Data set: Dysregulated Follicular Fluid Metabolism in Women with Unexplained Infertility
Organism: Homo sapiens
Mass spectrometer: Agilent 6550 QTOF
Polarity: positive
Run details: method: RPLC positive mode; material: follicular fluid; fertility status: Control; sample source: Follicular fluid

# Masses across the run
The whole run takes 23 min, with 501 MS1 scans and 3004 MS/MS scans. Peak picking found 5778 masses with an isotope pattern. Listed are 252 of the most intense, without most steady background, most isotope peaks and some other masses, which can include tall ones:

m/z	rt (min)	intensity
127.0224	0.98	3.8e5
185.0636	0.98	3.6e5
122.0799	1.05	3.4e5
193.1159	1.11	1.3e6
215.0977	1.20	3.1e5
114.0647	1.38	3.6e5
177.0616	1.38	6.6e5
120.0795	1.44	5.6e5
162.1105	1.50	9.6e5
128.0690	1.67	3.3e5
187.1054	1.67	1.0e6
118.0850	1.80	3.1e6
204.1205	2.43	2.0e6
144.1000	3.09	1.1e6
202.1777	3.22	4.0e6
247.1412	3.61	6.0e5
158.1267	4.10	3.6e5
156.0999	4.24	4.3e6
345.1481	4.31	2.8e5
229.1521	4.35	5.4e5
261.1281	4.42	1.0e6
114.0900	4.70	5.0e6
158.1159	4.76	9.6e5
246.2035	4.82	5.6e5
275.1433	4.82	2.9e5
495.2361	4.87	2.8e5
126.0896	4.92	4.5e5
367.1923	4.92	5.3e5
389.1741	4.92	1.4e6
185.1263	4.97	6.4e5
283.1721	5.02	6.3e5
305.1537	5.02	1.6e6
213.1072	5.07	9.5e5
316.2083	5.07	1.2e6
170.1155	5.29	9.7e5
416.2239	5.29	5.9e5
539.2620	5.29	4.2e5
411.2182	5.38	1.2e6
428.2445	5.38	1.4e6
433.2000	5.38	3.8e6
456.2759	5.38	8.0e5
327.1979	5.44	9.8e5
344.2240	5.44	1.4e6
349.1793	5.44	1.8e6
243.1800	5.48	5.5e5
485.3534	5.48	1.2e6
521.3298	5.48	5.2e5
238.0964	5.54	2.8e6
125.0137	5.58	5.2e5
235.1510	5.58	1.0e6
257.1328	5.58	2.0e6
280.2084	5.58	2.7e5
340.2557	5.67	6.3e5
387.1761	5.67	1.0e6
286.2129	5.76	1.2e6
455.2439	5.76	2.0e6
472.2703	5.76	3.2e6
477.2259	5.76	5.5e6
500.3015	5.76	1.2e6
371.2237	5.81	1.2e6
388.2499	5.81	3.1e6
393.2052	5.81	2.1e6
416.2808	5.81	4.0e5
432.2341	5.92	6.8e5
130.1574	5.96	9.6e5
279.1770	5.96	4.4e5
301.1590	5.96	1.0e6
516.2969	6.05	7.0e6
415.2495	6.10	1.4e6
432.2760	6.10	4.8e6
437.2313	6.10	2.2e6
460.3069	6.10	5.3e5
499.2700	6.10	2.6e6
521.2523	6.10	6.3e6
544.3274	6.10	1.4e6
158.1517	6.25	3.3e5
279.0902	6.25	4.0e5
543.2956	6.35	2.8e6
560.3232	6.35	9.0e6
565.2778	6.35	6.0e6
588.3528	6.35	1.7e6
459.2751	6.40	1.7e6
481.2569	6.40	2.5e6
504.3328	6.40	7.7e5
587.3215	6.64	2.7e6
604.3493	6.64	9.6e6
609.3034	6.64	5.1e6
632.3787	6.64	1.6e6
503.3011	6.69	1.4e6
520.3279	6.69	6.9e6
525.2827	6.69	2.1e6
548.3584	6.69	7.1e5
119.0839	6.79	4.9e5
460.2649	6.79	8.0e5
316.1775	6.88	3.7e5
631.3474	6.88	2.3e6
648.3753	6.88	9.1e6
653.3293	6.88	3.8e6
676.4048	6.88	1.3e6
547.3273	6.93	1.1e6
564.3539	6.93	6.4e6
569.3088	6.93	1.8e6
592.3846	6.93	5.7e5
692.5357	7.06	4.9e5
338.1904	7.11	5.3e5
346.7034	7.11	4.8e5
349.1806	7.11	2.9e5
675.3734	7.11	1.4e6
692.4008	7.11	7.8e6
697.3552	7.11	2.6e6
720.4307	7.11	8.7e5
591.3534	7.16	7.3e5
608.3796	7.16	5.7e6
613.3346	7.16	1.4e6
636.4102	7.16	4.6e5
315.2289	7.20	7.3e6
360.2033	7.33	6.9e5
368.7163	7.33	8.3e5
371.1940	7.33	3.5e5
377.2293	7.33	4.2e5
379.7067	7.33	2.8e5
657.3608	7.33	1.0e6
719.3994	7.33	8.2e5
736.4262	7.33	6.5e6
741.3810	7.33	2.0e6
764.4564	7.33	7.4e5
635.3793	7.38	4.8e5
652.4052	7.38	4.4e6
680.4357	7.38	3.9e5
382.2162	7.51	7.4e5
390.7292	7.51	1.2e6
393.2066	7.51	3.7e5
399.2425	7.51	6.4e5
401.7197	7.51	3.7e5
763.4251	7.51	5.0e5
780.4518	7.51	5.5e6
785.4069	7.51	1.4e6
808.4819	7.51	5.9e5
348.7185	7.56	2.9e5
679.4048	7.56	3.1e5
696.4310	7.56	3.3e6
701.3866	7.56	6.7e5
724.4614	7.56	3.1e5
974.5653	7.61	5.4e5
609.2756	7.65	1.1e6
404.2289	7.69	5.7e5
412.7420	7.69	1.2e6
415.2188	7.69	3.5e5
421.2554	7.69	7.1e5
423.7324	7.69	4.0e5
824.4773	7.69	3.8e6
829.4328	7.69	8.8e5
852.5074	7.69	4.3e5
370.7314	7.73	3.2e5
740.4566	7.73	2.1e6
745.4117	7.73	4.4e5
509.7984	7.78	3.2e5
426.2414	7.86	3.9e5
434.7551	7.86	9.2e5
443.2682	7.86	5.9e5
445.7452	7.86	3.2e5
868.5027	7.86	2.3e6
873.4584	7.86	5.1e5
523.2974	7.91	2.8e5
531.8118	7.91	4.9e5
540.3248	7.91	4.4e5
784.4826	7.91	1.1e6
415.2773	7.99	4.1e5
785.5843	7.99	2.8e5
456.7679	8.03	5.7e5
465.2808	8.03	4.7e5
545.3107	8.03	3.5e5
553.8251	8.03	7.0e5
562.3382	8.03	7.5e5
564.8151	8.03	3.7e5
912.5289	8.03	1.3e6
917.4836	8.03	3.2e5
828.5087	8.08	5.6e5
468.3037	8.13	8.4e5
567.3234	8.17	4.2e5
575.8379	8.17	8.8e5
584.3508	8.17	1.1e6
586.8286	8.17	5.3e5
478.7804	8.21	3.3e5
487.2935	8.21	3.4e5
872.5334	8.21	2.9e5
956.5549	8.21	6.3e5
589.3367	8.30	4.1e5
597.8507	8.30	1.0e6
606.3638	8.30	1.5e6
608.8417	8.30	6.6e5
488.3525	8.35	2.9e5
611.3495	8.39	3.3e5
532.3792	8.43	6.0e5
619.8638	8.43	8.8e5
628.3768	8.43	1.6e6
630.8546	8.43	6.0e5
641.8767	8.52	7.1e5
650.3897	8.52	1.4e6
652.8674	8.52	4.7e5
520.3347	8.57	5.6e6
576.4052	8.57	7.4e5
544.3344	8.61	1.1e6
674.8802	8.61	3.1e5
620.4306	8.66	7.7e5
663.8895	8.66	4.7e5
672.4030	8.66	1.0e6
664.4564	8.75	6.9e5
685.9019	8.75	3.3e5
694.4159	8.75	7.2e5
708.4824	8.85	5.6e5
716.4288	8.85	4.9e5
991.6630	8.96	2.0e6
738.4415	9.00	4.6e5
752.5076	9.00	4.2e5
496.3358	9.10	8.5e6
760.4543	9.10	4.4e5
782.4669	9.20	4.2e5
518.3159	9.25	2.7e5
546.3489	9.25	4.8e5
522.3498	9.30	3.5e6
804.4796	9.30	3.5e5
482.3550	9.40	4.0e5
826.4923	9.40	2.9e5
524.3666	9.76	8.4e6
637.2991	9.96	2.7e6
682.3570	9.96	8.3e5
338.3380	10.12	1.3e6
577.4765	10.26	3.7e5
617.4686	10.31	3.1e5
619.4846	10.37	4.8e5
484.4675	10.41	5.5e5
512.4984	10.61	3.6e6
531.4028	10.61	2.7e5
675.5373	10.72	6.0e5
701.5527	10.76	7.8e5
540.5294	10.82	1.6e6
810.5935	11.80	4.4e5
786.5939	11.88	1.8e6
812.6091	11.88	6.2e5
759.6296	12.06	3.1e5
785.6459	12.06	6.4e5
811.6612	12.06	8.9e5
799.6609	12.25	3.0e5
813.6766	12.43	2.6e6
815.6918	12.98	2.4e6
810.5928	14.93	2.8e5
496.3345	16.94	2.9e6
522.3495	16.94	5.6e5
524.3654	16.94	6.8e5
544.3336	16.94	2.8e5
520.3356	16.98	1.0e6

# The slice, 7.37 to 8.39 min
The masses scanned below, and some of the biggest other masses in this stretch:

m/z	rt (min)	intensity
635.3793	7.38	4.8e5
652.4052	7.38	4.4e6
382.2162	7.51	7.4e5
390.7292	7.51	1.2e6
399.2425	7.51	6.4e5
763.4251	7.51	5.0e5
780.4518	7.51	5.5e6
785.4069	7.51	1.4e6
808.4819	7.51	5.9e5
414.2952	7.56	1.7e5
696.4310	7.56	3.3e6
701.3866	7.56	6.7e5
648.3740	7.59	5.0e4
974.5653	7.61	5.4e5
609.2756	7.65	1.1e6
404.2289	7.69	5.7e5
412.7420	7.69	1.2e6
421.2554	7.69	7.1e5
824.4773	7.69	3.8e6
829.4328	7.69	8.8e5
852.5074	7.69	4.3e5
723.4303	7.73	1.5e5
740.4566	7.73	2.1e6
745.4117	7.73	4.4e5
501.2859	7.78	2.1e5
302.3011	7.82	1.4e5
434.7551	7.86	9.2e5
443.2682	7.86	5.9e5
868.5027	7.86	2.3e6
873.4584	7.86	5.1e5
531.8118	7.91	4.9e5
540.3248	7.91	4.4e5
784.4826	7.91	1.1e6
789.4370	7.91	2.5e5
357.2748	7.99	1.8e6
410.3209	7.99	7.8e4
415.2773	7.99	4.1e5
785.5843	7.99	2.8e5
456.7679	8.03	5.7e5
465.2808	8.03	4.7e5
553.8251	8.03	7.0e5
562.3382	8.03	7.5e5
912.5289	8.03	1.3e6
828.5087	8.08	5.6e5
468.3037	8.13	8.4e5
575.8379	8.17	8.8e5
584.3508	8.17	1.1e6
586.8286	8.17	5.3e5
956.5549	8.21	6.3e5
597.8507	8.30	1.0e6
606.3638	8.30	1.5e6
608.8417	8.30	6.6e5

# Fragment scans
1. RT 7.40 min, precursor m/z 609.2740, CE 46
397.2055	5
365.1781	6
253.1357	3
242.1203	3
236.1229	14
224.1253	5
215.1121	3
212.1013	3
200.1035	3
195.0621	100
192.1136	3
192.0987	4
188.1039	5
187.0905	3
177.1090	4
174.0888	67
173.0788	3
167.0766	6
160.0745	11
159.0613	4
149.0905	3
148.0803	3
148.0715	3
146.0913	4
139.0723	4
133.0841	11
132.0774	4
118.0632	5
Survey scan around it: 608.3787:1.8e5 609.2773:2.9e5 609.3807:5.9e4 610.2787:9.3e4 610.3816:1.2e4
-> Ion formula C33H41N2O9+; adduct and structure open.

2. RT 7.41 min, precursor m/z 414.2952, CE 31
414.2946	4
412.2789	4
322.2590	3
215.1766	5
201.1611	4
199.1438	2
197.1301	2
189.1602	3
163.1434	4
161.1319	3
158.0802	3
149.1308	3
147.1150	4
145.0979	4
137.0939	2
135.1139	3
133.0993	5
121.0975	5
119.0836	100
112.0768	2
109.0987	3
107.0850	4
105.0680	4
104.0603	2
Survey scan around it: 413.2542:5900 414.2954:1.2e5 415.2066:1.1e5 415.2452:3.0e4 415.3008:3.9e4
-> Best ion formula, uncertain: C26H40NO3+. This scan alone may not settle the call.
Peak assignments: 414.2946 precursor; 215.1766 C16H23+ (C10H17NO3 lost); 201.1611 C15H21+; 133.0993 C10H13+; 119.0836 C9H11+

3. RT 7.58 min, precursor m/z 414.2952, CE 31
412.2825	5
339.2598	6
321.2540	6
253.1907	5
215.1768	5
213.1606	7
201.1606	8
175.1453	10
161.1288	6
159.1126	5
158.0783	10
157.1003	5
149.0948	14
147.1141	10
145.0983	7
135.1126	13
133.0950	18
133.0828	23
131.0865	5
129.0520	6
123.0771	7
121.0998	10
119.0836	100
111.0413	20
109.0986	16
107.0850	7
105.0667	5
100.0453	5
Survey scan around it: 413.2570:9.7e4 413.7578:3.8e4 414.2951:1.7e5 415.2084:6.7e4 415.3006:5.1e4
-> Ion formula C26H40NO3+; adduct and structure open. This scan alone may not settle the call.
Peak assignments: 321.2540 C24H33+ (C2H7NO3 lost); 215.1768 C16H23+ (C10H17NO3 lost); 157.1003 C12H13+; 149.0948 C10H13O+; 121.0998 C9H13+; 119.0836 C9H11+; 107.0850 C8H11+

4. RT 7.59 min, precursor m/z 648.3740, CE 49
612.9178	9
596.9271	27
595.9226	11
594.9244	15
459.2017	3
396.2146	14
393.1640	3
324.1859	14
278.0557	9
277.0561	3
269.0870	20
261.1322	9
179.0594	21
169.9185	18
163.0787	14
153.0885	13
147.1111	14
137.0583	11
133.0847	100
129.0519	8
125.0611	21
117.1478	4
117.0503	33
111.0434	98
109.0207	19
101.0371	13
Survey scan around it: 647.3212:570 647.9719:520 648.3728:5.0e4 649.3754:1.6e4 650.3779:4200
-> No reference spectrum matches. No formula scored well. Small ions: 147.1111 C6H15N2O2+, 111.0434 C6H7O2+, 101.0371 C8H5+.

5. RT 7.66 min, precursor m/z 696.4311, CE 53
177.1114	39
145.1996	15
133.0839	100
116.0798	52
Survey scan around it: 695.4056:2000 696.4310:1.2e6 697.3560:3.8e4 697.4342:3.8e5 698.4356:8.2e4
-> C30H62O16, seen as [M+NH4]+; assigned to HO-PEG15-OH, OCCOCCOCCOCCOCCOCCOCCOCCOCCOCCOCCOCCOCCOCCOCCO.
Peak assignments: 177.1114 C8H17O4+ (*CCOCCOCCOCCO); 133.0839 C6H13O3+ (*CCOCCOCCO)
Candidates for C30H62O16 [M+NH4]+, with the chance of each: 0.91 HO-PEG15-OH, OCCOCCOCCOCCOCCOCCOCCOCCOCCOCCOCCOCCOCCOCCOCCO; 0.09 other

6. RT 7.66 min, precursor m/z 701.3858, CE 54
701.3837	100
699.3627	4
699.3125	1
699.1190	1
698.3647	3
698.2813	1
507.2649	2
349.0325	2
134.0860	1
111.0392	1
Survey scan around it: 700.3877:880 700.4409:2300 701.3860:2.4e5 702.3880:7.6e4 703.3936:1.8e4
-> Appears at about the same time as scan 5, and together they fit one molecule, C30H62O16, as [M+NH4]+ there and [M+Na]+ here. That would make the ion C30H62NaO16+.

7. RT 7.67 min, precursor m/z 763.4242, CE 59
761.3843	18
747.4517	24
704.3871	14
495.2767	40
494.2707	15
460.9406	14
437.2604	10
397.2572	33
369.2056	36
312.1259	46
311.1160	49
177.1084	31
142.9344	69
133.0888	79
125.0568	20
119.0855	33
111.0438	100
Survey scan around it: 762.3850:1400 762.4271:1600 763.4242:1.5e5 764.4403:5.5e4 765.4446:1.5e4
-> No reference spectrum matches. No formula scored well. Small ions: 119.0855 C9H11+, 111.0438 C6H7O2+.

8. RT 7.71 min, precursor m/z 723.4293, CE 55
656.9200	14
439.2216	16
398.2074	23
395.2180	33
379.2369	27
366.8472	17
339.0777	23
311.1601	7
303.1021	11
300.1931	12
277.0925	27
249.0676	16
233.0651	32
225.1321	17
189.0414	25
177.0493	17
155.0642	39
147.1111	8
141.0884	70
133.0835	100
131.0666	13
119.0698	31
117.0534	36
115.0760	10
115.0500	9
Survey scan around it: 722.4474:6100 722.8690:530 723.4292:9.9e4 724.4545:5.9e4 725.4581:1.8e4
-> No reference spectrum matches. No formula scored well. Small ions: 147.1111 C6H15N2O2+, 119.0698 C5H11O3+, 117.0534 C5H9O3+.

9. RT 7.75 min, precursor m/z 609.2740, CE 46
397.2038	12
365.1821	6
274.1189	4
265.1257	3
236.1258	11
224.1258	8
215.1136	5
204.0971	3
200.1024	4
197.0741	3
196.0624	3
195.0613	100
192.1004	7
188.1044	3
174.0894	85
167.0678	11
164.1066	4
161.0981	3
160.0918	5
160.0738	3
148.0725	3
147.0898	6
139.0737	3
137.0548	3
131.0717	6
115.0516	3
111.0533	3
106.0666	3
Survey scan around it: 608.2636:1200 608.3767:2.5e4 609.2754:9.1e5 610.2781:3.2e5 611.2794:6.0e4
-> Ion formula C33H41N2O9+; adduct and structure open.

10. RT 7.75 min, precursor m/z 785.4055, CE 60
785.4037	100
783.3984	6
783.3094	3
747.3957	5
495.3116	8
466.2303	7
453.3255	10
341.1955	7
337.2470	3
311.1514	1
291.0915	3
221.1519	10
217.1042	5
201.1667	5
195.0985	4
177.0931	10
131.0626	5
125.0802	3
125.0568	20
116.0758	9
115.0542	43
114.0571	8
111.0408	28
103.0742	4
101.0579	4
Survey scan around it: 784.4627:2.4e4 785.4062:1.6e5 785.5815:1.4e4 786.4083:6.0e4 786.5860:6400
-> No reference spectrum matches. No formula scored well. Small ions: 125.0802 C5H9N4+, 115.0542 C9H7+.

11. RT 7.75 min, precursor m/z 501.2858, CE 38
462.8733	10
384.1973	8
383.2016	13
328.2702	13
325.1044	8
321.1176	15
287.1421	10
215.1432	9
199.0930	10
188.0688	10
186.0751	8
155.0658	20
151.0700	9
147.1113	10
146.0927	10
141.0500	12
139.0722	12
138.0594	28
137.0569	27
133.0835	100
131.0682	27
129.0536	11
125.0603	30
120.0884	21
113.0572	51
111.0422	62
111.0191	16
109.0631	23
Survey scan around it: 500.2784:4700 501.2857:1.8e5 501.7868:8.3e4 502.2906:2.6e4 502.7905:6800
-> Reads as multiply charged ion. Another ion of the same compound would help confirm this.

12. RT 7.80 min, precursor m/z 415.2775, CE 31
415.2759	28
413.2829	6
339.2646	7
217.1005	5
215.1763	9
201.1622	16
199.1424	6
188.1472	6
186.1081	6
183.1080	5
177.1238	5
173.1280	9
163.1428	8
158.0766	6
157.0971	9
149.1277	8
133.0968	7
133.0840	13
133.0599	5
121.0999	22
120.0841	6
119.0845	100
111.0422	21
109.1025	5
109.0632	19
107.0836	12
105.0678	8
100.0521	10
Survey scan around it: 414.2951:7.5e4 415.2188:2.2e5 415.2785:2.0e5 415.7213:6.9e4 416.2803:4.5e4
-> Best ion formula, uncertain: C24H40NaO4+. The spectrum may be mixed.
Peak assignments: 415.2759 precursor; 201.1622 C15H21+; 177.1238 C10H18NaO+; 121.0999 C9H13+; 119.0845 C9H11+; 111.0422 C6H7O2+; 109.0632 C7H9O+

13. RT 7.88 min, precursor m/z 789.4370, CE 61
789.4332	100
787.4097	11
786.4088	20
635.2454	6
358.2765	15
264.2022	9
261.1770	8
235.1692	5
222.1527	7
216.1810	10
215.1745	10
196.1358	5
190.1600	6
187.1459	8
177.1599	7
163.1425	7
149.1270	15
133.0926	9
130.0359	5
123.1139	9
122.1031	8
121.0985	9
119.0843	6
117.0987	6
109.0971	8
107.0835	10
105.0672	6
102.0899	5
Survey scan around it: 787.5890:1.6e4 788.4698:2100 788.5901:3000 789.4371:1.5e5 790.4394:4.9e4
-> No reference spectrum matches. No formula scored well. Small ions: 163.1425 C7H19N2O2+, 149.1270 C6H17N2O2+, 119.0843 C9H11+.

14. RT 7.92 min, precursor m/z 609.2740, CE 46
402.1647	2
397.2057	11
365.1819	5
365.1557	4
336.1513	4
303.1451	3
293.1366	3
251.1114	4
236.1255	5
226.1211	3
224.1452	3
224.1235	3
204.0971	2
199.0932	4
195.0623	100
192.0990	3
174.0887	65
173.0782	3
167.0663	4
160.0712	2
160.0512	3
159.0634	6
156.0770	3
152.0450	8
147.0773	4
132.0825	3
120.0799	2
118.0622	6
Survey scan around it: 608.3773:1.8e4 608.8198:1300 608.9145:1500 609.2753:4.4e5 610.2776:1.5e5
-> Ion formula C33H41N2O9+; adduct and structure open. This scan alone may not settle the call.

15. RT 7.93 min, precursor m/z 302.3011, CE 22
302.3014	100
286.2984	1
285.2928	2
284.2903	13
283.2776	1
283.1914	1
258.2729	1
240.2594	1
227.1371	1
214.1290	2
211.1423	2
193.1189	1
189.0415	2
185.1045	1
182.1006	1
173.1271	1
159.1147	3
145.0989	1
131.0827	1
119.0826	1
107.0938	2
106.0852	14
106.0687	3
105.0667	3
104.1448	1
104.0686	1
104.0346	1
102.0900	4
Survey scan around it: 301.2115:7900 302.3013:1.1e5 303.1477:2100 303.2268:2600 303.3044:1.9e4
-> Ion formula C18H40NO2+; adduct and structure open. This scan alone may not settle the call.

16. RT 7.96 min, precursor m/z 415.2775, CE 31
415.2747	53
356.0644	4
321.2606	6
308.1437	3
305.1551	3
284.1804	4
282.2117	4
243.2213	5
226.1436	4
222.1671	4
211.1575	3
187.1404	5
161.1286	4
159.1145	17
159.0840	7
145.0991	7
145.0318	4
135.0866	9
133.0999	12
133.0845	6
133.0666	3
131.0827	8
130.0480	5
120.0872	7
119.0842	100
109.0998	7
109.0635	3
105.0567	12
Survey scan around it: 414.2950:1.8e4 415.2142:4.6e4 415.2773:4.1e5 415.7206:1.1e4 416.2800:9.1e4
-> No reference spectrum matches. No formula scored well. Small ions: 145.0991 C11H13+, 133.0999 C10H13+, 119.0842 C9H11+, 109.0998 C8H13+.

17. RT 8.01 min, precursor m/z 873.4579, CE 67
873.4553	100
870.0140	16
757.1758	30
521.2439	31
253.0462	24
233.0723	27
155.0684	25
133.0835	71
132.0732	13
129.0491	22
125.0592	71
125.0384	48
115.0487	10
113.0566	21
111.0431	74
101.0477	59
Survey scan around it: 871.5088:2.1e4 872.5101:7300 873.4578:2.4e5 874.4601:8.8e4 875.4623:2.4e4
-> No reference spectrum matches. No formula scored well. Small ions: 125.0592 C7H9O2+, 115.0487 C4H7N2O2+.

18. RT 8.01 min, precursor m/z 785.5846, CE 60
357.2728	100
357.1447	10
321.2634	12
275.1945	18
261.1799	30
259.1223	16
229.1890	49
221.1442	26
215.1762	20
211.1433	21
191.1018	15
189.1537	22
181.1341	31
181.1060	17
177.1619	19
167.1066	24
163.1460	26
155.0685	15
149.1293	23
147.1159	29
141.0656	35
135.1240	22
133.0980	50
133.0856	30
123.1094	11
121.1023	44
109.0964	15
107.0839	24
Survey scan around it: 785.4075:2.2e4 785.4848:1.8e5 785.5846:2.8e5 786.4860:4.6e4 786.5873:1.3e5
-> Best ion formula, uncertain: C48H81O8+. Much of the strong signal is not assigned to this ion.

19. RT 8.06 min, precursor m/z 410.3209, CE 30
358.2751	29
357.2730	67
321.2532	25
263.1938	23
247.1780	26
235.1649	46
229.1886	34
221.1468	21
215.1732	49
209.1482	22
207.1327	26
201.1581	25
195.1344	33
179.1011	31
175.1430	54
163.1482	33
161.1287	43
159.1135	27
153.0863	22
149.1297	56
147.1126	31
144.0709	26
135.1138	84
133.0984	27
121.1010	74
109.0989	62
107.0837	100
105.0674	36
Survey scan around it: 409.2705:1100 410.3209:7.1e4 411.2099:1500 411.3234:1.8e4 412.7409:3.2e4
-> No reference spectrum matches. No formula scored well. Small ions: 121.1010 C9H13+, 107.0837 C8H11+.

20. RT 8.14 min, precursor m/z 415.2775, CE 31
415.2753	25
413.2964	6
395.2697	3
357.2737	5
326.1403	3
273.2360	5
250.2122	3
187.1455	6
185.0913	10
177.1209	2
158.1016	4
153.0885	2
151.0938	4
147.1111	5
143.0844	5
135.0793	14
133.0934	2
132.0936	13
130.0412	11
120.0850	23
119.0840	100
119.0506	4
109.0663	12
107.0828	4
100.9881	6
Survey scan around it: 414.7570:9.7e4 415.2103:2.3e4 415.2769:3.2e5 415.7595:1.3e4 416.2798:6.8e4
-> Best ion formula, uncertain: C24H40NaO4+.
Peak assignments: 415.2753 precursor; 357.2737 C22H38NaO2+ (C2H2O2 lost); 187.1455 C14H19+; 185.0913 C11H14NaO+; 143.0844 C11H11+; 135.0793 C9H11O+; 130.0412 C9H6O+•; 119.0840 C9H11+

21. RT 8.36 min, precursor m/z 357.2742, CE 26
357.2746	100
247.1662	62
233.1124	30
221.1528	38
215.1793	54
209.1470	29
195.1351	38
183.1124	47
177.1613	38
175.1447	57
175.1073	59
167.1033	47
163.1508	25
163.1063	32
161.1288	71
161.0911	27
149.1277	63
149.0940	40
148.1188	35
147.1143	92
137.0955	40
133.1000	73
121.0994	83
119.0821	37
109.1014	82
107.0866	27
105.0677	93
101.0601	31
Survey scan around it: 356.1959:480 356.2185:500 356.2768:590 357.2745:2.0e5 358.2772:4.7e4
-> Ion formula C24H37O2+; adduct and structure open. This scan alone may not settle the call. Much of the strong signal is not assigned to this ion.

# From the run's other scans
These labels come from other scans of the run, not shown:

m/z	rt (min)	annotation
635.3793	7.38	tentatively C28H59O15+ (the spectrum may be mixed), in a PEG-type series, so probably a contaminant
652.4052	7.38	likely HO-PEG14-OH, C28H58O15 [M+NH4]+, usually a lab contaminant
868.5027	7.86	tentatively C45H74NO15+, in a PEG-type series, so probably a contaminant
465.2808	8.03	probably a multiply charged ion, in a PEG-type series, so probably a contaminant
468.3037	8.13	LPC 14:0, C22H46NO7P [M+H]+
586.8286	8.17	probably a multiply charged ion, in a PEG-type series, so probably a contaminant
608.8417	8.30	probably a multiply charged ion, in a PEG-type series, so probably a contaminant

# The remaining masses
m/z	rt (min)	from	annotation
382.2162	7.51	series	likely a PEG-type polymer or detergent, one of a series with steps of C2H4O
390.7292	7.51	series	likely a PEG-type polymer or detergent, one of a series with steps of C2H4O
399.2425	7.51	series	likely a PEG-type polymer or detergent, one of a series with steps of C2H4O
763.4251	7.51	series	likely a PEG-type polymer or detergent, one of a series with steps of C2H4O
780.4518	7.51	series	likely a PEG-type polymer or detergent, one of a series with steps of C2H4O
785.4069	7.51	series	likely a PEG-type polymer or detergent, one of a series with steps of C2H4O
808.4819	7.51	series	likely a PEG-type polymer or detergent, one of a series with steps of C2H4O
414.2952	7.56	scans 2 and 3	tentatively C26H40NO3+
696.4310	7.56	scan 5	HO-PEG15-OH, C30H62O16 [M+NH4]+, usually a lab contaminant
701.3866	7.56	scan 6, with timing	probably [M+Na]+ of the molecule that gives 696.4310 (HO-PEG15-OH), usually a lab contaminant
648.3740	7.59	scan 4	no label
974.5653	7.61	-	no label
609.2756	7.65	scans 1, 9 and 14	probably C33H41N2O9+
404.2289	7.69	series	likely a PEG-type polymer or detergent, one of a series with steps of C2H4O
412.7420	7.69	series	likely a PEG-type polymer or detergent, one of a series with steps of C2H4O
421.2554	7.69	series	likely a PEG-type polymer or detergent, one of a series with steps of C2H4O
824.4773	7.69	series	likely a PEG-type polymer or detergent, one of a series with steps of C2H4O
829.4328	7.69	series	likely a PEG-type polymer or detergent, one of a series with steps of C2H4O
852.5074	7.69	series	likely a PEG-type polymer or detergent, one of a series with steps of C2H4O
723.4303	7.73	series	likely a PEG-type polymer or detergent, one of a series with steps of C2H4O
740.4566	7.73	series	likely a PEG-type polymer or detergent, one of a series with steps of C2H4O
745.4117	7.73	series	likely a PEG-type polymer or detergent, one of a series with steps of C2H4O
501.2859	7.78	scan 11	probably a multiply charged ion, in a PEG-type series, so probably a contaminant
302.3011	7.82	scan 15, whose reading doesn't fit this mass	no label
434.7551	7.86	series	likely a PEG-type polymer or detergent, one of a series with steps of C2H4O
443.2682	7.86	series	likely a PEG-type polymer or detergent, one of a series with steps of C2H4O
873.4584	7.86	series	likely a PEG-type polymer or detergent, one of a series with steps of C2H4O
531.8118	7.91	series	likely a PEG-type polymer or detergent, one of a series with steps of C2H4O
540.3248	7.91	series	likely a PEG-type polymer or detergent, one of a series with steps of C2H4O
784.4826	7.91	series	likely a PEG-type polymer or detergent, one of a series with steps of C2H4O
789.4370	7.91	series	likely a PEG-type polymer or detergent, one of a series with steps of C2H4O
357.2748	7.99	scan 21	probably C24H37O2+ (the spectrum may be mixed)
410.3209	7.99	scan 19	no label
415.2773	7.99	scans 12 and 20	tentatively C24H40NaO4+ (the spectrum may be mixed)
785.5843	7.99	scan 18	tentatively C48H81O8+ (the spectrum may be mixed)
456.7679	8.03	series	likely a PEG-type polymer or detergent, one of a series with steps of C2H4O
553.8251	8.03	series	likely a PEG-type polymer or detergent, one of a series with steps of C2H4O
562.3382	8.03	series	likely a PEG-type polymer or detergent, one of a series with steps of C2H4O
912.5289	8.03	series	likely a PEG-type polymer or detergent, one of a series with steps of C2H4O
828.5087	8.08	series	likely a PEG-type polymer or detergent, one of a series with steps of C2H4O
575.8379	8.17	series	likely a PEG-type polymer or detergent, one of a series with steps of C2H4O
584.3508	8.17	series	likely a PEG-type polymer or detergent, one of a series with steps of C2H4O
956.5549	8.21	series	likely a PEG-type polymer or detergent, one of a series with steps of C2H4O
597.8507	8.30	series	likely a PEG-type polymer or detergent, one of a series with steps of C2H4O
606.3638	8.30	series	likely a PEG-type polymer or detergent, one of a series with steps of C2H4O

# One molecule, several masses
- At 7.56 min, 2 masses probably come from one molecule, HO-PEG15-OH (C30H62O16), usually a lab contaminant: 696.4310 [M+NH4]+ and 701.3866 [M+Na]+.